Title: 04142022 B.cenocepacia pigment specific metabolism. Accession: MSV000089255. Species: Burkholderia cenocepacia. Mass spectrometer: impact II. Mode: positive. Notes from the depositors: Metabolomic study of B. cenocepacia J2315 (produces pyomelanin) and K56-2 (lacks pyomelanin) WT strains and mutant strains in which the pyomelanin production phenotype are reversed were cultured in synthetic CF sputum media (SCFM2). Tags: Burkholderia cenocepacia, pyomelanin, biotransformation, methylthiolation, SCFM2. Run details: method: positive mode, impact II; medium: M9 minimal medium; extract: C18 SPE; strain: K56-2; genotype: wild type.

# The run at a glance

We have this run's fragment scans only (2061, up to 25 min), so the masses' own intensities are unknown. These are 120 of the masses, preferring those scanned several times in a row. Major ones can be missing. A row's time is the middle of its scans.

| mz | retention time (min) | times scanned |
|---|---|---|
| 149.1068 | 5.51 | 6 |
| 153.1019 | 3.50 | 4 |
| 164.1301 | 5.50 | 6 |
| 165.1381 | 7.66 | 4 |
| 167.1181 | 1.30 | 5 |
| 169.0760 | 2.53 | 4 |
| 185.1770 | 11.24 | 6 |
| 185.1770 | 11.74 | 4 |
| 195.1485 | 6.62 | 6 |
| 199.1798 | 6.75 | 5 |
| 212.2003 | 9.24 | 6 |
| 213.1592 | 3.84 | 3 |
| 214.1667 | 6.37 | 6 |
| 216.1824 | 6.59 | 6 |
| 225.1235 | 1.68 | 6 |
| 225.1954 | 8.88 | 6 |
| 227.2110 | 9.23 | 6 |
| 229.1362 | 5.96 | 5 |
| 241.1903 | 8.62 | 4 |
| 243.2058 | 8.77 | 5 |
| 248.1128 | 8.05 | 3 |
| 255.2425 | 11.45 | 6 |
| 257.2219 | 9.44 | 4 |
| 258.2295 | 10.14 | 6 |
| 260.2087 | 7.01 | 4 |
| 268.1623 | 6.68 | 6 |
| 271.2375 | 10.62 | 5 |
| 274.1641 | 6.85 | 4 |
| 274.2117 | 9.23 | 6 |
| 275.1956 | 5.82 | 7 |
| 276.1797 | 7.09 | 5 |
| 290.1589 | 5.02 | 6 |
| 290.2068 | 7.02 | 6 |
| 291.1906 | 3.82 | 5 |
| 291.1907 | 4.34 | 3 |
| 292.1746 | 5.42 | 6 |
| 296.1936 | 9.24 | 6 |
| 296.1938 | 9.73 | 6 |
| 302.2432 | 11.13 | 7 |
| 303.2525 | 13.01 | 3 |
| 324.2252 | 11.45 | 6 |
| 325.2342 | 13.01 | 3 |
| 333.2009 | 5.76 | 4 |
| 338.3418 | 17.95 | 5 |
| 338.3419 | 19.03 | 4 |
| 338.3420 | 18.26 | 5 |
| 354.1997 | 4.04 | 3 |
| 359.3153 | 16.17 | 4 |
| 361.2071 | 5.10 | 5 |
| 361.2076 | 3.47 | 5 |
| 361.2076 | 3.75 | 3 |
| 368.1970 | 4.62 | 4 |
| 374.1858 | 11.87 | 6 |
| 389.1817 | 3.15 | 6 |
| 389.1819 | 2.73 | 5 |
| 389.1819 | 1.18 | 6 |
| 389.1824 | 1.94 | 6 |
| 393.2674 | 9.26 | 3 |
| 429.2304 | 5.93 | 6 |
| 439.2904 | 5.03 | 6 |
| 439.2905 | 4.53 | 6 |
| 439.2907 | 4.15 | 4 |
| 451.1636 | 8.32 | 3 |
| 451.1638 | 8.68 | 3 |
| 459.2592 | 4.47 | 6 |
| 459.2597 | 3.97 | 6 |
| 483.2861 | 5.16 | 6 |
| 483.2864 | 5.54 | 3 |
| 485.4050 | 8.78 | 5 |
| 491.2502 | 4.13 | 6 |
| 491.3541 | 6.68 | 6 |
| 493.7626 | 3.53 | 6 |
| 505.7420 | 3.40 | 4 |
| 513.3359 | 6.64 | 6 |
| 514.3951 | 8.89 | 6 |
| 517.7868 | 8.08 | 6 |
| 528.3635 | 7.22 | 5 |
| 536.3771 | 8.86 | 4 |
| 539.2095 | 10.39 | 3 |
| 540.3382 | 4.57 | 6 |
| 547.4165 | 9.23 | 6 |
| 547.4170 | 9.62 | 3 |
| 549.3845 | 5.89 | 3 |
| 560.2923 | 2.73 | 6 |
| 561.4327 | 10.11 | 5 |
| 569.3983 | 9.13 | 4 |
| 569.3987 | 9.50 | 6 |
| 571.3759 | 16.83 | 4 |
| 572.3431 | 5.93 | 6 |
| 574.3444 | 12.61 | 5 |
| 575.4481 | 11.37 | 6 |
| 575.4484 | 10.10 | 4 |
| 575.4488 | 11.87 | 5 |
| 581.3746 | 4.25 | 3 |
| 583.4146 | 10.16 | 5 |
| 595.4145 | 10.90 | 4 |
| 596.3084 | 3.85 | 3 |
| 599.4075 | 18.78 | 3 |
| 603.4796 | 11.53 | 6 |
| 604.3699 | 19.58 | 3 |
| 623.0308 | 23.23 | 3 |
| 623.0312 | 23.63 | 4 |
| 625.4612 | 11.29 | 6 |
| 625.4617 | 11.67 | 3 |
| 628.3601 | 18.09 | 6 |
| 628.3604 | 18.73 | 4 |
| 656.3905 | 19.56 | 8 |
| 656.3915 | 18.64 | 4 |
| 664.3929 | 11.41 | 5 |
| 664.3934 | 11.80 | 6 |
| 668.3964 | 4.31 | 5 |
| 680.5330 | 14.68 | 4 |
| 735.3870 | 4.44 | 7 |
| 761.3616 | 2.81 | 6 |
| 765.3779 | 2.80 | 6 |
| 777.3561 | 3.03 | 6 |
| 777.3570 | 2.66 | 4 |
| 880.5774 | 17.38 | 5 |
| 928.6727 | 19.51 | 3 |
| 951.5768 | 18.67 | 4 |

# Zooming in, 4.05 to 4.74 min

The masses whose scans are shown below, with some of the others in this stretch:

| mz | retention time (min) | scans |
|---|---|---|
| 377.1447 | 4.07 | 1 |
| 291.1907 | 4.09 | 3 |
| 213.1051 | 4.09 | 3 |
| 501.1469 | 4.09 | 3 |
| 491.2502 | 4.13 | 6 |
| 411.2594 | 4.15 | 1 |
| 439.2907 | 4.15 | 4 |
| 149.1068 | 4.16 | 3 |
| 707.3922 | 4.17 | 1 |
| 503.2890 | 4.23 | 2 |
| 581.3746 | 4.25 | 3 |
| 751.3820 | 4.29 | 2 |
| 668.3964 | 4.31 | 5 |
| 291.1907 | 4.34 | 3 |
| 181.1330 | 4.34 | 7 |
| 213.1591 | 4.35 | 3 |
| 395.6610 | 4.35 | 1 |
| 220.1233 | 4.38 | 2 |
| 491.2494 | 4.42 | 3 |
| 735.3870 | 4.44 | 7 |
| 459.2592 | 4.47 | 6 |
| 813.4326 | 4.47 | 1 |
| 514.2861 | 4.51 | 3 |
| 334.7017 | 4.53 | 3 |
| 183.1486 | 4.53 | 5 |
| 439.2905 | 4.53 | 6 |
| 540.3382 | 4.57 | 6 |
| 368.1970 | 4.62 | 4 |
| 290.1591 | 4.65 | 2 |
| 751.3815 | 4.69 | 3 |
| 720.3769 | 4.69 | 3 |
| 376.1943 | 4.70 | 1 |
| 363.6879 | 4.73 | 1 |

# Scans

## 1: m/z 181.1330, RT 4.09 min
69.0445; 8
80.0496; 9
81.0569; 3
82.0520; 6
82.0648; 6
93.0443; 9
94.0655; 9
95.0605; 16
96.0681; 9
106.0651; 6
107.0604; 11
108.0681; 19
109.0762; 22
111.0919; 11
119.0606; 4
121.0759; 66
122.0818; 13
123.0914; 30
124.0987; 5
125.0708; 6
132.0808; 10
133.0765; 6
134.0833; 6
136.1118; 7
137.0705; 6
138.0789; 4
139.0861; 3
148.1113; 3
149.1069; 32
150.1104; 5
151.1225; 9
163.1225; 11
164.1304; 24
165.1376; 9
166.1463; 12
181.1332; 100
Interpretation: Composition C10H17N2O+; not identified further.
Assigned peaks:
  69.0445 = C3H5N2+
  80.0496 = C5H6N+
  82.0648 = C5H8N+ (loss of C5H9NO)
  93.0443 = C5H5N2+ (loss of C5H12O)
  94.0655 = C6H8N+ (loss of C4H9NO)
  95.0605 = C5H7N2+ (loss of C5H10O)
  106.0651 = C7H8N+ (loss of C3H9NO)
  107.0604 = C6H7N2+ (loss of C4H10O)
  109.0762 = C6H9N2+ (loss of C4H8O)
  111.0919 = C6H11N2+ (loss of C4H6O)
  119.0606 = C7H7N2+
  121.0759 = C7H9N2+ (loss of C3H8O)
  123.0914 = C7H11N2+ (loss of C3H6O)
  125.0708 = C6H9N2O+ (loss of C4H8)
  132.0808 = C9H10N+
  133.0765 = C8H9N2+
  136.1118 = C9H14N+ (loss of CH3NO)
  137.0705 = C7H9N2O+ (loss of C3H8)
  139.0861 = C7H11N2O+ (loss of C3H6)
  149.1069 = C9H13N2+ (loss of CH4O)
  151.1225 = C9H15N2+ (loss of CH2O)
  163.1225 = C10H15N2+ (loss of H2O)
  181.1332 = C10H17N2O+ precursor

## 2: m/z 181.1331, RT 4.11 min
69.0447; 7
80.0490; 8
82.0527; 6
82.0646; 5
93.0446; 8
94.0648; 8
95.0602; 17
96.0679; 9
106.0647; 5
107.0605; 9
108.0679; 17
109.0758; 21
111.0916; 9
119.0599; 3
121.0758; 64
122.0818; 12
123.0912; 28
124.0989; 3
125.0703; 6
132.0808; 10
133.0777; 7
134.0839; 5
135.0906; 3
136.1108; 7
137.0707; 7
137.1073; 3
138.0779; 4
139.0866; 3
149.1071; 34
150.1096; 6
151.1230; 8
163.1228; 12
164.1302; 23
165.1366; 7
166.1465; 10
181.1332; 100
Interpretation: Composition C10H17N2O+; not identified further.
Assigned peaks:
  69.0447 = C3H5N2+
  80.0490 = C5H6N+
  82.0646 = C5H8N+ (loss of C5H9NO)
  93.0446 = C5H5N2+ (loss of C5H12O)
  94.0648 = C6H8N+ (loss of C4H9NO)
  95.0602 = C5H7N2+ (loss of C5H10O)
  106.0647 = C7H8N+ (loss of C3H9NO)
  107.0605 = C6H7N2+ (loss of C4H10O)
  109.0758 = C6H9N2+ (loss of C4H8O)
  111.0916 = C6H11N2+ (loss of C4H6O)
  119.0599 = C7H7N2+
  121.0758 = C7H9N2+ (loss of C3H8O)
  123.0912 = C7H11N2+ (loss of C3H6O)
  125.0703 = C6H9N2O+ (loss of C4H8)
  132.0808 = C9H10N+
  135.0906 = C8H11N2+ (loss of C2H6O)
  136.1108 = C9H14N+ (loss of CH3NO)
  137.0707 = C7H9N2O+ (loss of C3H8)
  137.1073 = C8H13N2+ (loss of C2H4O)
  139.0866 = C7H11N2O+ (loss of C3H6)
  149.1071 = C9H13N2+ (loss of CH4O)
  151.1230 = C9H15N2+ (loss of CH2O)
  163.1228 = C10H15N2+ (loss of H2O)
  181.1332 = C10H17N2O+ precursor

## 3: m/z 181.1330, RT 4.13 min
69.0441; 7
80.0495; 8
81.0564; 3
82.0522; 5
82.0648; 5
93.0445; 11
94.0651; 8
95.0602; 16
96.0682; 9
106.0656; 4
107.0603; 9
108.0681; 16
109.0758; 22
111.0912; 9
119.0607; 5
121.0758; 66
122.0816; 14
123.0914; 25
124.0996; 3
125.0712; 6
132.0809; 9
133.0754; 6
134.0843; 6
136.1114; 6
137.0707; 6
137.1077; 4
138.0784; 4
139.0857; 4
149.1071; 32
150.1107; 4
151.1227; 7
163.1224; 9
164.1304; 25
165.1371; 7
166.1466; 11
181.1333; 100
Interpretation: Composition C10H17N2O+; not identified further.
Assigned peaks:
  69.0441 = C3H5N2+
  80.0495 = C5H6N+
  82.0648 = C5H8N+ (loss of C5H9NO)
  93.0445 = C5H5N2+ (loss of C5H12O)
  94.0651 = C6H8N+ (loss of C4H9NO)
  95.0602 = C5H7N2+ (loss of C5H10O)
  106.0656 = C7H8N+ (loss of C3H9NO)
  107.0603 = C6H7N2+ (loss of C4H10O)
  109.0758 = C6H9N2+ (loss of C4H8O)
  111.0912 = C6H11N2+ (loss of C4H6O)
  119.0607 = C7H7N2+
  121.0758 = C7H9N2+ (loss of C3H8O)
  123.0914 = C7H11N2+ (loss of C3H6O)
  125.0712 = C6H9N2O+ (loss of C4H8)
  132.0809 = C9H10N+
  133.0754 = C8H9N2+
  136.1114 = C9H14N+ (loss of CH3NO)
  137.0707 = C7H9N2O+ (loss of C3H8)
  137.1077 = C8H13N2+ (loss of C2H4O)
  139.0857 = C7H11N2O+ (loss of C3H6)
  149.1071 = C9H13N2+ (loss of CH4O)
  151.1227 = C9H15N2+ (loss of CH2O)
  163.1224 = C10H15N2+ (loss of H2O)
  181.1333 = C10H17N2O+ precursor

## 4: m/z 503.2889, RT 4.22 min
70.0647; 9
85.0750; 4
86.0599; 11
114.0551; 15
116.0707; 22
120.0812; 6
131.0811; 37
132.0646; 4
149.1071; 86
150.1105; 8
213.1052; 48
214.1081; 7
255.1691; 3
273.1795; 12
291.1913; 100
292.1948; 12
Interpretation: Fragments with one fitting formula: 149.1071 C9H13N2+, 120.0812 C8H10N+, 116.0707 C5H10NO2+, 114.0551 C5H8NO2+, 86.0599 C4H8NO+, 70.0647 C4H8N+.

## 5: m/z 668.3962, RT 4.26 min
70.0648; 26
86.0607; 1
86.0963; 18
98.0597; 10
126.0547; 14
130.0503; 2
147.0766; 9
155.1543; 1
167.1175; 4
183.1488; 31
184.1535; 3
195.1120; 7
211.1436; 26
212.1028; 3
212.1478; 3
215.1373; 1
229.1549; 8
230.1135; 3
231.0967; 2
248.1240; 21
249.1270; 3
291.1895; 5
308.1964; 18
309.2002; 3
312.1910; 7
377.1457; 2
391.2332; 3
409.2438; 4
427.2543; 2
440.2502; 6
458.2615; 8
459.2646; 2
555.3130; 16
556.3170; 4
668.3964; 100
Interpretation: Likely formula C31H53N7O9 ([M+H]+, ion C31H54N7O9+). Class: Polypeptides.
Assigned peaks:
  70.0648 = C4H8N+
  86.0607 = C4H8NO+
  86.0963 = C5H12N+
  98.0597 = C5H8NO+
  126.0547 = C6H8NO2+
  130.0503 = C5H8NO3+
  147.0766 = C5H11N2O3+
  155.1543 = C9H19N2+
  167.1175 = C9H15N2O+
  183.1488 = C10H19N2O+
  195.1120 = C10H15N2O2+
  211.1436 = C11H19N2O2+
  212.1028 = C9H14N3O3+
  229.1549 = C11H21N2O3+
  231.0967 = C9H15N2O5+
  308.1964 = C16H26N3O3+
  377.1457 = C17H21N4O6+
  440.2502 = C20H34N5O6+
  668.3964 = C31H54N7O9+ precursor

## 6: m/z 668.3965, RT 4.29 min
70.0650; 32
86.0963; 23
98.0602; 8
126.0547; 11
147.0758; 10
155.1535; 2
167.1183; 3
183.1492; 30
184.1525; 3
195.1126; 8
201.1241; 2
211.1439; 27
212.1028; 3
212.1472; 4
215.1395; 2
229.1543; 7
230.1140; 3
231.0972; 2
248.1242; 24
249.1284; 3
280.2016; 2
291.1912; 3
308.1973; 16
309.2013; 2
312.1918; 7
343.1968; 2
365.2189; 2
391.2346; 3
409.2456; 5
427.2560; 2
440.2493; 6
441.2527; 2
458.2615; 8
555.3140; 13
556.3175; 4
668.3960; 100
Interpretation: Likely formula C31H53N7O9 ([M+H]+, ion C31H54N7O9+). Class: Polypeptides.
Assigned peaks:
  70.0650 = C4H8N+
  86.0963 = C5H12N+
  98.0602 = C5H8NO+
  126.0547 = C6H8NO2+
  147.0758 = C5H11N2O3+
  155.1535 = C9H19N2+
  167.1183 = C9H15N2O+
  183.1492 = C10H19N2O+
  195.1126 = C10H15N2O2+
  201.1241 = C9H17N2O3+
  211.1439 = C11H19N2O2+
  212.1028 = C9H14N3O3+
  215.1395 = C10H19N2O3+
  229.1543 = C11H21N2O3+
  280.2016 = C15H26N3O2+
  308.1973 = C16H26N3O3+
  668.3960 = C31H54N7O9+ precursor

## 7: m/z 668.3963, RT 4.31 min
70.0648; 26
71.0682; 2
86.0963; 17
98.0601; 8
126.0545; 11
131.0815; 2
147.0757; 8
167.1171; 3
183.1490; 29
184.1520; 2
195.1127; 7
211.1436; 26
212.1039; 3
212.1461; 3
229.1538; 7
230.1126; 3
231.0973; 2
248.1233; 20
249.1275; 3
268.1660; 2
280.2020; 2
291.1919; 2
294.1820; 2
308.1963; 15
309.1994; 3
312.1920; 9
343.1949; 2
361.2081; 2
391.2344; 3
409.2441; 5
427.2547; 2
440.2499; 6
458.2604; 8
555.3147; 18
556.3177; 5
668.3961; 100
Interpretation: Likely formula C31H53N7O9 ([M+H]+, ion C31H54N7O9+).
Assigned peaks:
  70.0648 = C4H8N+
  86.0963 = C5H12N+
  98.0601 = C5H8NO+
  126.0545 = C6H8NO2+
  131.0815 = C5H11N2O2+
  147.0757 = C5H11N2O3+
  167.1171 = C9H15N2O+
  183.1490 = C10H19N2O+
  195.1127 = C10H15N2O2+
  211.1436 = C11H19N2O2+
  212.1039 = C9H14N3O3+
  229.1538 = C11H21N2O3+
  230.1126 = C9H16N3O4+
  248.1233 = C9H18N3O5+
  268.1660 = C13H22N3O3+
  280.2020 = C15H26N3O2+
  294.1820 = C15H24N3O3+
  308.1963 = C16H26N3O3+
  361.2081 = C15H29N4O6+
  668.3961 = C31H54N7O9+ precursor

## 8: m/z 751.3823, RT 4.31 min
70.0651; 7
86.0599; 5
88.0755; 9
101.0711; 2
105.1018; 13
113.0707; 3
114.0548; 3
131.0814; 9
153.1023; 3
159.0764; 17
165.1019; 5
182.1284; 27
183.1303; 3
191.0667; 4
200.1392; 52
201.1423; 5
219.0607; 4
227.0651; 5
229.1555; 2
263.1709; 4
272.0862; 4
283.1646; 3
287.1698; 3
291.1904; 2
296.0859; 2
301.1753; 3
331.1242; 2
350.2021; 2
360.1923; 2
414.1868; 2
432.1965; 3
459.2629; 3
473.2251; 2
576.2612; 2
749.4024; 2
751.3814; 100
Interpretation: Fragments with one fitting formula: 113.0707 C5H9N2O+, 105.1018 C4H13N2O+, 88.0755 C4H10NO+, 86.0599 C4H8NO+, 70.0651 C4H8N+.

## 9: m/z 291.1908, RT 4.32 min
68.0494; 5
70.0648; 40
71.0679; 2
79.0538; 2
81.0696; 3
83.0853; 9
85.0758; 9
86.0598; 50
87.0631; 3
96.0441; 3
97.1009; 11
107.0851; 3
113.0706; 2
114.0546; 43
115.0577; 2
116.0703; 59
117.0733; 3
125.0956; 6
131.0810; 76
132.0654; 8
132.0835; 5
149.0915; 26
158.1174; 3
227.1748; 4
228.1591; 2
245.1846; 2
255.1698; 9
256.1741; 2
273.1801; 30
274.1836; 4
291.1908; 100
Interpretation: Composition C13H27N2O5+; not identified further.
Assigned peaks:
  68.0494 = C4H6N+
  70.0648 = C4H8N+
  83.0853 = C6H11+
  85.0758 = C4H9N2+
  86.0598 = C4H8NO+
  97.1009 = C7H13+
  114.0546 = C5H8NO2+
  116.0703 = C5H10NO2+
  125.0956 = C8H13O+
  131.0810 = C5H11N2O2+
  132.0654 = C5H10NO3+
  149.0915 = C5H13N2O3+
  227.1748 = C12H23N2O2+ (loss of CH2O2 + H2O)
  255.1698 = C13H23N2O3+ (loss of 2 H2O)
  273.1801 = C13H25N2O4+ (loss of H2O)
  291.1908 = C13H27N2O5+ precursor

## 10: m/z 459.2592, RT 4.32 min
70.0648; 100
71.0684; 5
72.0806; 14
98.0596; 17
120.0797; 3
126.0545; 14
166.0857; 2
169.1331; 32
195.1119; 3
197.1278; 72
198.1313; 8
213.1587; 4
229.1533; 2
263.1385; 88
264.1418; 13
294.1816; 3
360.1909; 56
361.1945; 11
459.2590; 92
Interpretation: Likely formula C24H34N4O5 ([M+H]+, ion C24H35N4O5+). Class: Polypeptides.
Assigned peaks:
  70.0648 = C4H8N+
  72.0806 = C4H10N+
  98.0596 = C5H8NO+
  126.0545 = C6H8NO2+
  169.1331 = C9H17N2O+
  197.1278 = C10H17N2O2+
  213.1587 = C11H21N2O2+
  263.1385 = C14H19N2O3+
  360.1909 = C19H26N3O4+ (loss of C5H9NO)
  459.2590 = C24H35N4O5+ precursor
Ranked candidates for C24H34N4O5 [M+H]+:
  CC(C)C(N)C(=O)N1CCCC1C(=O)N1CCCC1C(=O)NC(Cc1ccccc1)C(=O)O (in silico): 0.22
  not listed: 0.78

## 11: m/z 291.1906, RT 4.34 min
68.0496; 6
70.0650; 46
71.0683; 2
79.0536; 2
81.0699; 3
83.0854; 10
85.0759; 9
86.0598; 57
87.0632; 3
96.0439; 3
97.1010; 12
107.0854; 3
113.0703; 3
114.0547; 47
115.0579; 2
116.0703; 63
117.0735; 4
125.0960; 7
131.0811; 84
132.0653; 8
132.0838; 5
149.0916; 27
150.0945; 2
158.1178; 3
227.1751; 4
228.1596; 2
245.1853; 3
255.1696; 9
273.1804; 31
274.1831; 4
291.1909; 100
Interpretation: Composition C13H27N2O5+; not identified further.
Assigned peaks:
  68.0496 = C4H6N+
  70.0650 = C4H8N+
  83.0854 = C6H11+
  85.0759 = C4H9N2+
  86.0598 = C4H8NO+
  97.1010 = C7H13+
  114.0547 = C5H8NO2+
  116.0703 = C5H10NO2+
  125.0960 = C8H13O+
  131.0811 = C5H11N2O2+
  132.0653 = C5H10NO3+
  149.0916 = C5H13N2O3+
  227.1751 = C12H23N2O2+ (loss of CH2O2 + H2O)
  255.1696 = C13H23N2O3+ (loss of 2 H2O)
  273.1804 = C13H25N2O4+ (loss of H2O)
  291.1909 = C13H27N2O5+ precursor

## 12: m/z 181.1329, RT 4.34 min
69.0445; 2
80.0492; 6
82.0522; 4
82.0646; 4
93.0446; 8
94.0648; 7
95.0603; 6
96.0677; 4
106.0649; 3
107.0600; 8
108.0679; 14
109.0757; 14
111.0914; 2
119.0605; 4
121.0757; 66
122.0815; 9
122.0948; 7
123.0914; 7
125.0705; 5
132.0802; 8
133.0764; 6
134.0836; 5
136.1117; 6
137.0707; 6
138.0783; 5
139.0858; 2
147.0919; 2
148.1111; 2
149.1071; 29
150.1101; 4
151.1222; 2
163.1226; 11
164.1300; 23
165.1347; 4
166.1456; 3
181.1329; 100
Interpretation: Composition C10H17N2O+; not identified further.
Assigned peaks:
  80.0492 = C5H6N+
  82.0646 = C5H8N+ (loss of C5H9NO)
  93.0446 = C5H5N2+ (loss of C5H12O)
  94.0648 = C6H8N+ (loss of C4H9NO)
  95.0603 = C5H7N2+ (loss of C5H10O)
  107.0600 = C6H7N2+ (loss of C4H10O)
  109.0757 = C6H9N2+ (loss of C4H8O)
  119.0605 = C7H7N2+
  121.0757 = C7H9N2+ (loss of C3H8O)
  123.0914 = C7H11N2+ (loss of C3H6O)
  125.0705 = C6H9N2O+ (loss of C4H8)
  132.0802 = C9H10N+
  133.0764 = C8H9N2+
  136.1117 = C9H14N+ (loss of CH3NO)
  137.0707 = C7H9N2O+ (loss of C3H8)
  149.1071 = C9H13N2+ (loss of CH4O)
  163.1226 = C10H15N2+ (loss of H2O)
  181.1329 = C10H17N2O+ precursor

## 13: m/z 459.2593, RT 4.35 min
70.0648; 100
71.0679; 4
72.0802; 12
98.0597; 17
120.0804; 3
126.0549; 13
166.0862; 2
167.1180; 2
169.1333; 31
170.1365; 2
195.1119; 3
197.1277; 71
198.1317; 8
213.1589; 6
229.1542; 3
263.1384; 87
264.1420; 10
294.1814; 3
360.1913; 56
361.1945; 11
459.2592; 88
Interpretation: Likely formula C24H34N4O5 ([M+H]+, ion C24H35N4O5+). Class: Polypeptides.
Assigned peaks:
  70.0648 = C4H8N+
  72.0802 = C4H10N+
  98.0597 = C5H8NO+
  126.0549 = C6H8NO2+
  169.1333 = C9H17N2O+
  197.1277 = C10H17N2O2+
  213.1589 = C11H21N2O2+
  263.1384 = C14H19N2O3+
  360.1913 = C19H26N3O4+ (loss of C5H9NO)
  459.2592 = C24H35N4O5+ precursor
Ranked candidates for C24H34N4O5 [M+H]+:
  CC(C)C(N)C(=O)N1CCCC1C(=O)N1CCCC1C(=O)NC(Cc1ccccc1)C(=O)O (in silico): 0.22
  not listed: 0.78

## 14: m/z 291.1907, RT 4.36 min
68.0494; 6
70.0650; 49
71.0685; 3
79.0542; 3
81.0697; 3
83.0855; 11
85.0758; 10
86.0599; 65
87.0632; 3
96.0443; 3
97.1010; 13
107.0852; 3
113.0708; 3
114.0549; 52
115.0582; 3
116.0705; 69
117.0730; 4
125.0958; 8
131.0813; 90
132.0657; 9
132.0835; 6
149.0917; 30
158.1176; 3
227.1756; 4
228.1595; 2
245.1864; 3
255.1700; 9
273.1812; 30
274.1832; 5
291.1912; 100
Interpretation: Likely formula C13H26N2O5 ([M+H]+, ion C13H27N2O5+).
Assigned peaks:
  68.0494 = C4H6N+
  70.0650 = C4H8N+
  83.0855 = C6H11+
  85.0758 = C4H9N2+
  86.0599 = C4H8NO+
  97.1010 = C7H13+
  114.0549 = C5H8NO2+
  116.0705 = C5H10NO2+
  125.0958 = C8H13O+
  131.0813 = C5H11N2O2+
  132.0657 = C5H10NO3+
  149.0917 = C5H13N2O3+
  227.1756 = C12H23N2O2+ (loss of CH2O2 + H2O)
  255.1700 = C13H23N2O3+ (loss of 2 H2O)
  273.1812 = C13H25N2O4+ (loss of H2O)
  291.1912 = C13H27N2O5+ precursor
Ranked candidates for C13H26N2O5 [M+H]+:
  CCCCCC(O)CC(=O)N(O)CCCC(N)C(=O)O (in silico): 0.16
  not listed: 0.84

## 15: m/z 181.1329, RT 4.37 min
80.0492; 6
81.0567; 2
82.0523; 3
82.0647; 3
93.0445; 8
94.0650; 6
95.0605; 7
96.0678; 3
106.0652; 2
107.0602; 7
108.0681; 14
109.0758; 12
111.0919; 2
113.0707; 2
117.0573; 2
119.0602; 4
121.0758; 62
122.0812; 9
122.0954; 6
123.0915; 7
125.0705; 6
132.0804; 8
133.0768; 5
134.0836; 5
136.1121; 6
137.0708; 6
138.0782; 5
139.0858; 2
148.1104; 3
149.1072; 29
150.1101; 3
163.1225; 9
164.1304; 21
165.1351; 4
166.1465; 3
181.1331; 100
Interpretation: Composition C10H17N2O+; not identified further.
Assigned peaks:
  80.0492 = C5H6N+
  82.0647 = C5H8N+ (loss of C5H9NO)
  93.0445 = C5H5N2+ (loss of C5H12O)
  94.0650 = C6H8N+ (loss of C4H9NO)
  95.0605 = C5H7N2+ (loss of C5H10O)
  107.0602 = C6H7N2+ (loss of C4H10O)
  109.0758 = C6H9N2+ (loss of C4H8O)
  119.0602 = C7H7N2+
  121.0758 = C7H9N2+ (loss of C3H8O)
  122.0954 = C8H12N+ (loss of C2H5NO)
  123.0915 = C7H11N2+ (loss of C3H6O)
  125.0705 = C6H9N2O+ (loss of C4H8)
  132.0804 = C9H10N+
  133.0768 = C8H9N2+
  136.1121 = C9H14N+ (loss of CH3NO)
  137.0708 = C7H9N2O+ (loss of C3H8)
  149.1072 = C9H13N2+ (loss of CH4O)
  163.1225 = C10H15N2+ (loss of H2O)
  181.1331 = C10H17N2O+ precursor

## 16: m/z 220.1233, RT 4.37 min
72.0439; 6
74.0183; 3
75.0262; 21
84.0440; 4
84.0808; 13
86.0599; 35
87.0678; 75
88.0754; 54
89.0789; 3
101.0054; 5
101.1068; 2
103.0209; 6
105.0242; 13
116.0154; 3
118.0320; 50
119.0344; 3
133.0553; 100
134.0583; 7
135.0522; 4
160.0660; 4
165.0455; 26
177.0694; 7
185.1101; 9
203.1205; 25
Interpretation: Unassigned.

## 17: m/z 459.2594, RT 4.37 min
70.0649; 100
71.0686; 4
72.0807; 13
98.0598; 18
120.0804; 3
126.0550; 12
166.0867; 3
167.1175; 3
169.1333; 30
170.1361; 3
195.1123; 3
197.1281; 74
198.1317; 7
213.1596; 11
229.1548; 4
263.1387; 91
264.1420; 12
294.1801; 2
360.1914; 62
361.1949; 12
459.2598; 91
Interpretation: Likely formula C24H34N4O5 ([M+H]+, ion C24H35N4O5+).
Assigned peaks:
  70.0649 = C4H8N+
  72.0807 = C4H10N+
  98.0598 = C5H8NO+
  126.0550 = C6H8NO2+
  169.1333 = C9H17N2O+
  197.1281 = C10H17N2O2+
  213.1596 = C11H21N2O2+
  263.1387 = C14H19N2O3+
  360.1914 = C19H26N3O4+ (loss of C5H9NO)
  459.2598 = C24H35N4O5+ precursor
Ranked candidates for C24H34N4O5 [M+H]+:
  CC(C)C(N)C(=O)N1CCCC1C(=O)N1CCCC1C(=O)NC(Cc1ccccc1)C(=O)O (in silico): 0.22
  not listed: 0.78

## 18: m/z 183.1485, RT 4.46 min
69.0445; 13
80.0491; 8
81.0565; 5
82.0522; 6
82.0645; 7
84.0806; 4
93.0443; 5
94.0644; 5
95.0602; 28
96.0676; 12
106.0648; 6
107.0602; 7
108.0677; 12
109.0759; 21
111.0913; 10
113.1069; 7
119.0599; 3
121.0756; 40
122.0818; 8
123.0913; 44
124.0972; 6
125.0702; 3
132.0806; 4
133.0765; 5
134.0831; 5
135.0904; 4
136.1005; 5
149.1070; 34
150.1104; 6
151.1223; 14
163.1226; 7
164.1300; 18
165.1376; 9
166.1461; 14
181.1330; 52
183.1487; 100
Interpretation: Composition C10H19N2O+; not identified further.
Assigned peaks:
  69.0445 = C3H5N2+
  80.0491 = C5H6N+
  82.0645 = C5H8N+
  84.0806 = C5H10N+ (loss of C5H9NO)
  93.0443 = C5H5N2+
  94.0644 = C6H8N+ (loss of C4H11NO)
  95.0602 = C5H7N2+ (loss of C5H12O)
  106.0648 = C7H8N+
  109.0759 = C6H9N2+ (loss of C4H10O)
  111.0913 = C6H11N2+ (loss of C4H8O)
  113.1069 = C6H13N2+ (loss of C4H6O)
  121.0756 = C7H9N2+
  123.0913 = C7H11N2+ (loss of C3H8O)
  125.0702 = C6H9N2O+ (loss of C4H10)
  135.0904 = C8H11N2+
  149.1070 = C9H13N2+
  151.1223 = C9H15N2+ (loss of CH4O)
  165.1376 = C10H17N2+ (loss of H2O)
  183.1487 = C10H19N2O+ precursor

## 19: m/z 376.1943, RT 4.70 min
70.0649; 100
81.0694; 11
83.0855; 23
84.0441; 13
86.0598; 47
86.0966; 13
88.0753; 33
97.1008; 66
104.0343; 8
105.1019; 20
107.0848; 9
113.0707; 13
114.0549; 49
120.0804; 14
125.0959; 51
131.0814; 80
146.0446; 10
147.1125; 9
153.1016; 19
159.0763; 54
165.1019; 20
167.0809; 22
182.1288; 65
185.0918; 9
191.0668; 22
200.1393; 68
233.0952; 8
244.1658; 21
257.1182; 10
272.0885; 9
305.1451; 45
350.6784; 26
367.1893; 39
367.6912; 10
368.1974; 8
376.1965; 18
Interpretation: Fragments with one fitting formula: 114.0549 C5H8NO2+, 113.0707 C5H9N2O+, 105.1019 C4H13N2O+, 104.0343 C3H6NO3+, 97.1008 C7H13+, 88.0753 C4H10NO+, 86.0966 C5H12N+, 86.0598 C4H8NO+, 84.0441 C4H6NO+, 83.0855 C6H11+, 70.0649 C4H8N+. Commonly read as 70.0649 (proline immonium), though other structures fit.

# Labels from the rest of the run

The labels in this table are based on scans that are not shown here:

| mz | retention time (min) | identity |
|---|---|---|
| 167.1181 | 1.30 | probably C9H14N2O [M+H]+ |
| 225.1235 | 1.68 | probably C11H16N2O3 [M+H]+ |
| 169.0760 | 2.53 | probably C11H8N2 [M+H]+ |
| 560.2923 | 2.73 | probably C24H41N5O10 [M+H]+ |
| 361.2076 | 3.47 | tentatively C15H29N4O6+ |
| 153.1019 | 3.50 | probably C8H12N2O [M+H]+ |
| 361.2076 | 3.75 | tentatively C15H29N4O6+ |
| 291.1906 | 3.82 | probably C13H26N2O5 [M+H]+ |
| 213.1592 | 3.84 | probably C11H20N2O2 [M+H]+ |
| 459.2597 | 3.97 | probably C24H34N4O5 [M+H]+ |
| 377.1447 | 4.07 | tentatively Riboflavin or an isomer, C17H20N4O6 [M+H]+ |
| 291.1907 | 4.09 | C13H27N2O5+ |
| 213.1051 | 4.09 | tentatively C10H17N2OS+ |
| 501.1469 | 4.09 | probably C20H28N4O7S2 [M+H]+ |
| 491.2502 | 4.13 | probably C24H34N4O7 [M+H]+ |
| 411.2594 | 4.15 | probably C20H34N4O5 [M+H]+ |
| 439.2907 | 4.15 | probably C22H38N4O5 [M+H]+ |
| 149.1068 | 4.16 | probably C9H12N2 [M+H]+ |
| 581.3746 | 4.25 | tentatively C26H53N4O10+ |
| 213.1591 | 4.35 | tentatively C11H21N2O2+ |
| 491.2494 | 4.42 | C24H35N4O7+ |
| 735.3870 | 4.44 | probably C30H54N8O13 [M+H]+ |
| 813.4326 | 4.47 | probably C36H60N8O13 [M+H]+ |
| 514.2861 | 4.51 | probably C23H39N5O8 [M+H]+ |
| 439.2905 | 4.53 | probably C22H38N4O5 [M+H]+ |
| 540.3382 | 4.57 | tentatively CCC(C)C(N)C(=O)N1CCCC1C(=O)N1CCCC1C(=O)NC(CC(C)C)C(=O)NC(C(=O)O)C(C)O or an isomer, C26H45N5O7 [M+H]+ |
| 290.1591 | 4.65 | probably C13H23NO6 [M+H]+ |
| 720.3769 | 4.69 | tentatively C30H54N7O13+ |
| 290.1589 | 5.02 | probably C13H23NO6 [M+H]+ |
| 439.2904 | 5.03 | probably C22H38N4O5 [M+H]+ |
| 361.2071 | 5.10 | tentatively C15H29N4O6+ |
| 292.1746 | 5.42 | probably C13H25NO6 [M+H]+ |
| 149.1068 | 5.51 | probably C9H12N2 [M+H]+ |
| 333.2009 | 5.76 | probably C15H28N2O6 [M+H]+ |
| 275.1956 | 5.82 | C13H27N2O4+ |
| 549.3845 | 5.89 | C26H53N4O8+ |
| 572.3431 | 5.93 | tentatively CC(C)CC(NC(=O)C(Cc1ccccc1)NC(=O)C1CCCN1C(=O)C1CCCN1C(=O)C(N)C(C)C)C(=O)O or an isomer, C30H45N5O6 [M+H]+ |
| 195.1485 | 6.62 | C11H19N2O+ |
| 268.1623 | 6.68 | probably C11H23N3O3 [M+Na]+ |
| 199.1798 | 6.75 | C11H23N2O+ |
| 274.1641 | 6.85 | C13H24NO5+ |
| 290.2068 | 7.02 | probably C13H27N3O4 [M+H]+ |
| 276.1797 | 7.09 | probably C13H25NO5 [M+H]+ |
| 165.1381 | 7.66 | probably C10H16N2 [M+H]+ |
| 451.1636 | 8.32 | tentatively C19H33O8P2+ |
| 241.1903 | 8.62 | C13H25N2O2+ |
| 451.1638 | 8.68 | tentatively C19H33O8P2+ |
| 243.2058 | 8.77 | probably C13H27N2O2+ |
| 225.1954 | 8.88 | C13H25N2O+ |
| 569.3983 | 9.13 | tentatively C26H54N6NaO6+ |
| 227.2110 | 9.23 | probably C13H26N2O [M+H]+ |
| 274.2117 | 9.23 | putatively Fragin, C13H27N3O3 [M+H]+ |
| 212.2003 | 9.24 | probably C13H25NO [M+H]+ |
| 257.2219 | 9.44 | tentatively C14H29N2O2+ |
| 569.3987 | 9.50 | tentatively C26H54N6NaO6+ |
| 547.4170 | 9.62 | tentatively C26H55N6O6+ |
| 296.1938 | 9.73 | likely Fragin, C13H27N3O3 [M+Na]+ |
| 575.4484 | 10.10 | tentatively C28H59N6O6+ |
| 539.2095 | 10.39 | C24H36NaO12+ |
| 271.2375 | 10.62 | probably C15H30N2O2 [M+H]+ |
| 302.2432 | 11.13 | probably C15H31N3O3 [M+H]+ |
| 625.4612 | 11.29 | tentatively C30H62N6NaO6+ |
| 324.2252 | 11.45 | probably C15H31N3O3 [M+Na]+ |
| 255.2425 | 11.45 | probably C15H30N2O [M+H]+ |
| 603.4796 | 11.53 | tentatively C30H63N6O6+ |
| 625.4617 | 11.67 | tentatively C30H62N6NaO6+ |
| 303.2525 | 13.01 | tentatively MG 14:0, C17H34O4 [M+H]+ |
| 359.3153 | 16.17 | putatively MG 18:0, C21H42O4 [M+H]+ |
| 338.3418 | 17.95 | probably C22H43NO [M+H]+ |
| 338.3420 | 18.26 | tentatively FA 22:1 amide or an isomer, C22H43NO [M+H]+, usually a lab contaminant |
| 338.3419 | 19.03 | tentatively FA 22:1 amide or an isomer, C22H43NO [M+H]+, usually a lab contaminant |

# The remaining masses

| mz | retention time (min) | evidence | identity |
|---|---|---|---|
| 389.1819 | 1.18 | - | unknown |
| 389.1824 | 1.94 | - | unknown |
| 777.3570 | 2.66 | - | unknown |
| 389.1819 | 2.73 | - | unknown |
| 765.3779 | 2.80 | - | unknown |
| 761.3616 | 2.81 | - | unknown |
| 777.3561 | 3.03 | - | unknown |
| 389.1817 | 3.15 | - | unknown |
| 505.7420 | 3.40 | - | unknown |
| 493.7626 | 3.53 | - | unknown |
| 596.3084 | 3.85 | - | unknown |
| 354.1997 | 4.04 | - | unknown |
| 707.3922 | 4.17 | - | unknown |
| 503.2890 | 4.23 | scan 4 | unknown |
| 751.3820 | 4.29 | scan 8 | unknown |
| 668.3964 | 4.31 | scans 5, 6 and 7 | probably C31H53N7O9 [M+H]+ |
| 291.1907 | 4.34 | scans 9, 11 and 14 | probably C13H26N2O5 [M+H]+ |
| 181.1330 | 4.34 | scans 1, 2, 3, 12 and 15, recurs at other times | C10H17N2O+ (perhaps background, or a peak's tail) |
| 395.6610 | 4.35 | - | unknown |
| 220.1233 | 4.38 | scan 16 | unknown |
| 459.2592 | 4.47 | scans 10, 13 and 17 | probably C24H34N4O5 [M+H]+ |
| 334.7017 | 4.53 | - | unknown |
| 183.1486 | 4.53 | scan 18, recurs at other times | C10H19N2O+ (perhaps background, or a peak's tail) |
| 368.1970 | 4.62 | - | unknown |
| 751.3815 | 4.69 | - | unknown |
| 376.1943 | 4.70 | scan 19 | unknown |
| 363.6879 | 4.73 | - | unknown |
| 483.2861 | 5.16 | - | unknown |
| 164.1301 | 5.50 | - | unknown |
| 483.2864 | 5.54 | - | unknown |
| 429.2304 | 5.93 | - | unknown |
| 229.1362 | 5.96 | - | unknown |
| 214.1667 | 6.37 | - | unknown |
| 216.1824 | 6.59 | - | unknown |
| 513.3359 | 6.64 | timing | probably [2M+Na]+ of the molecule that gives 268.1623 (C11H23N3O3) |
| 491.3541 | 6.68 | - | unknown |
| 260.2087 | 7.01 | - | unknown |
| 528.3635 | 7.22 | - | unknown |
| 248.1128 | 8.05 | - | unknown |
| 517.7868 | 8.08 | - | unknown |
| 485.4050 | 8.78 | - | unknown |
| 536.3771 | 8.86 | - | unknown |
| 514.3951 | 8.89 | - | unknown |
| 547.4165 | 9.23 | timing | probably [2M+H]+ of the molecule that gives 274.2117 (putatively Fragin) |
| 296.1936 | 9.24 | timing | probably [M+Na]+ of the molecule that gives 274.2117 (putatively Fragin) |
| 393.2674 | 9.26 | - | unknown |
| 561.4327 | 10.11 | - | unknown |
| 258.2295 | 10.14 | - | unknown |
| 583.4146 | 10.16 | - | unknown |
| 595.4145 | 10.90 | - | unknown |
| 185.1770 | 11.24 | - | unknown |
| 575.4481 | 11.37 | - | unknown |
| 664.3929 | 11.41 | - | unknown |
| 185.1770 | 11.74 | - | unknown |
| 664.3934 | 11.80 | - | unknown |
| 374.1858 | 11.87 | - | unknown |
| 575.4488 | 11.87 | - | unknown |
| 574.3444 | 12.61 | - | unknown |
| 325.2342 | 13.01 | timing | probably [M+Na]+ of the molecule that gives 303.2525 (tentatively MG 14:0) |
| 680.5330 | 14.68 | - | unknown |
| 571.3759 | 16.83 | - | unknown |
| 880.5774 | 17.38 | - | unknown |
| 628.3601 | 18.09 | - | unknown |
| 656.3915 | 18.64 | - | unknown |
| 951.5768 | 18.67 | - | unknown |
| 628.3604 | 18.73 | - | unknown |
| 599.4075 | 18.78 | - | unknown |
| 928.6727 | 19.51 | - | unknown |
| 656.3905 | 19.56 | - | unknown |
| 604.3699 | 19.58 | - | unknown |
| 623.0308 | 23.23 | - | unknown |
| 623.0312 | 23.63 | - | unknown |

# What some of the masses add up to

- At 6.68 min, 2 masses probably come from one molecule, C11H23N3O3: 268.1623 [M+Na]+ and 513.3359 [2M+Na]+.
- At 9.23 min, 3 masses probably come from one molecule, putatively Fragin (C13H27N3O3): 274.2117 [M+H]+, 296.1936 [M+Na]+ and 547.4165 [2M+H]+.
- At 13.01 min, 2 masses probably come from one molecule, tentatively MG 14:0 (C17H34O4): 303.2525 [M+H]+ and 325.2342 [M+Na]+.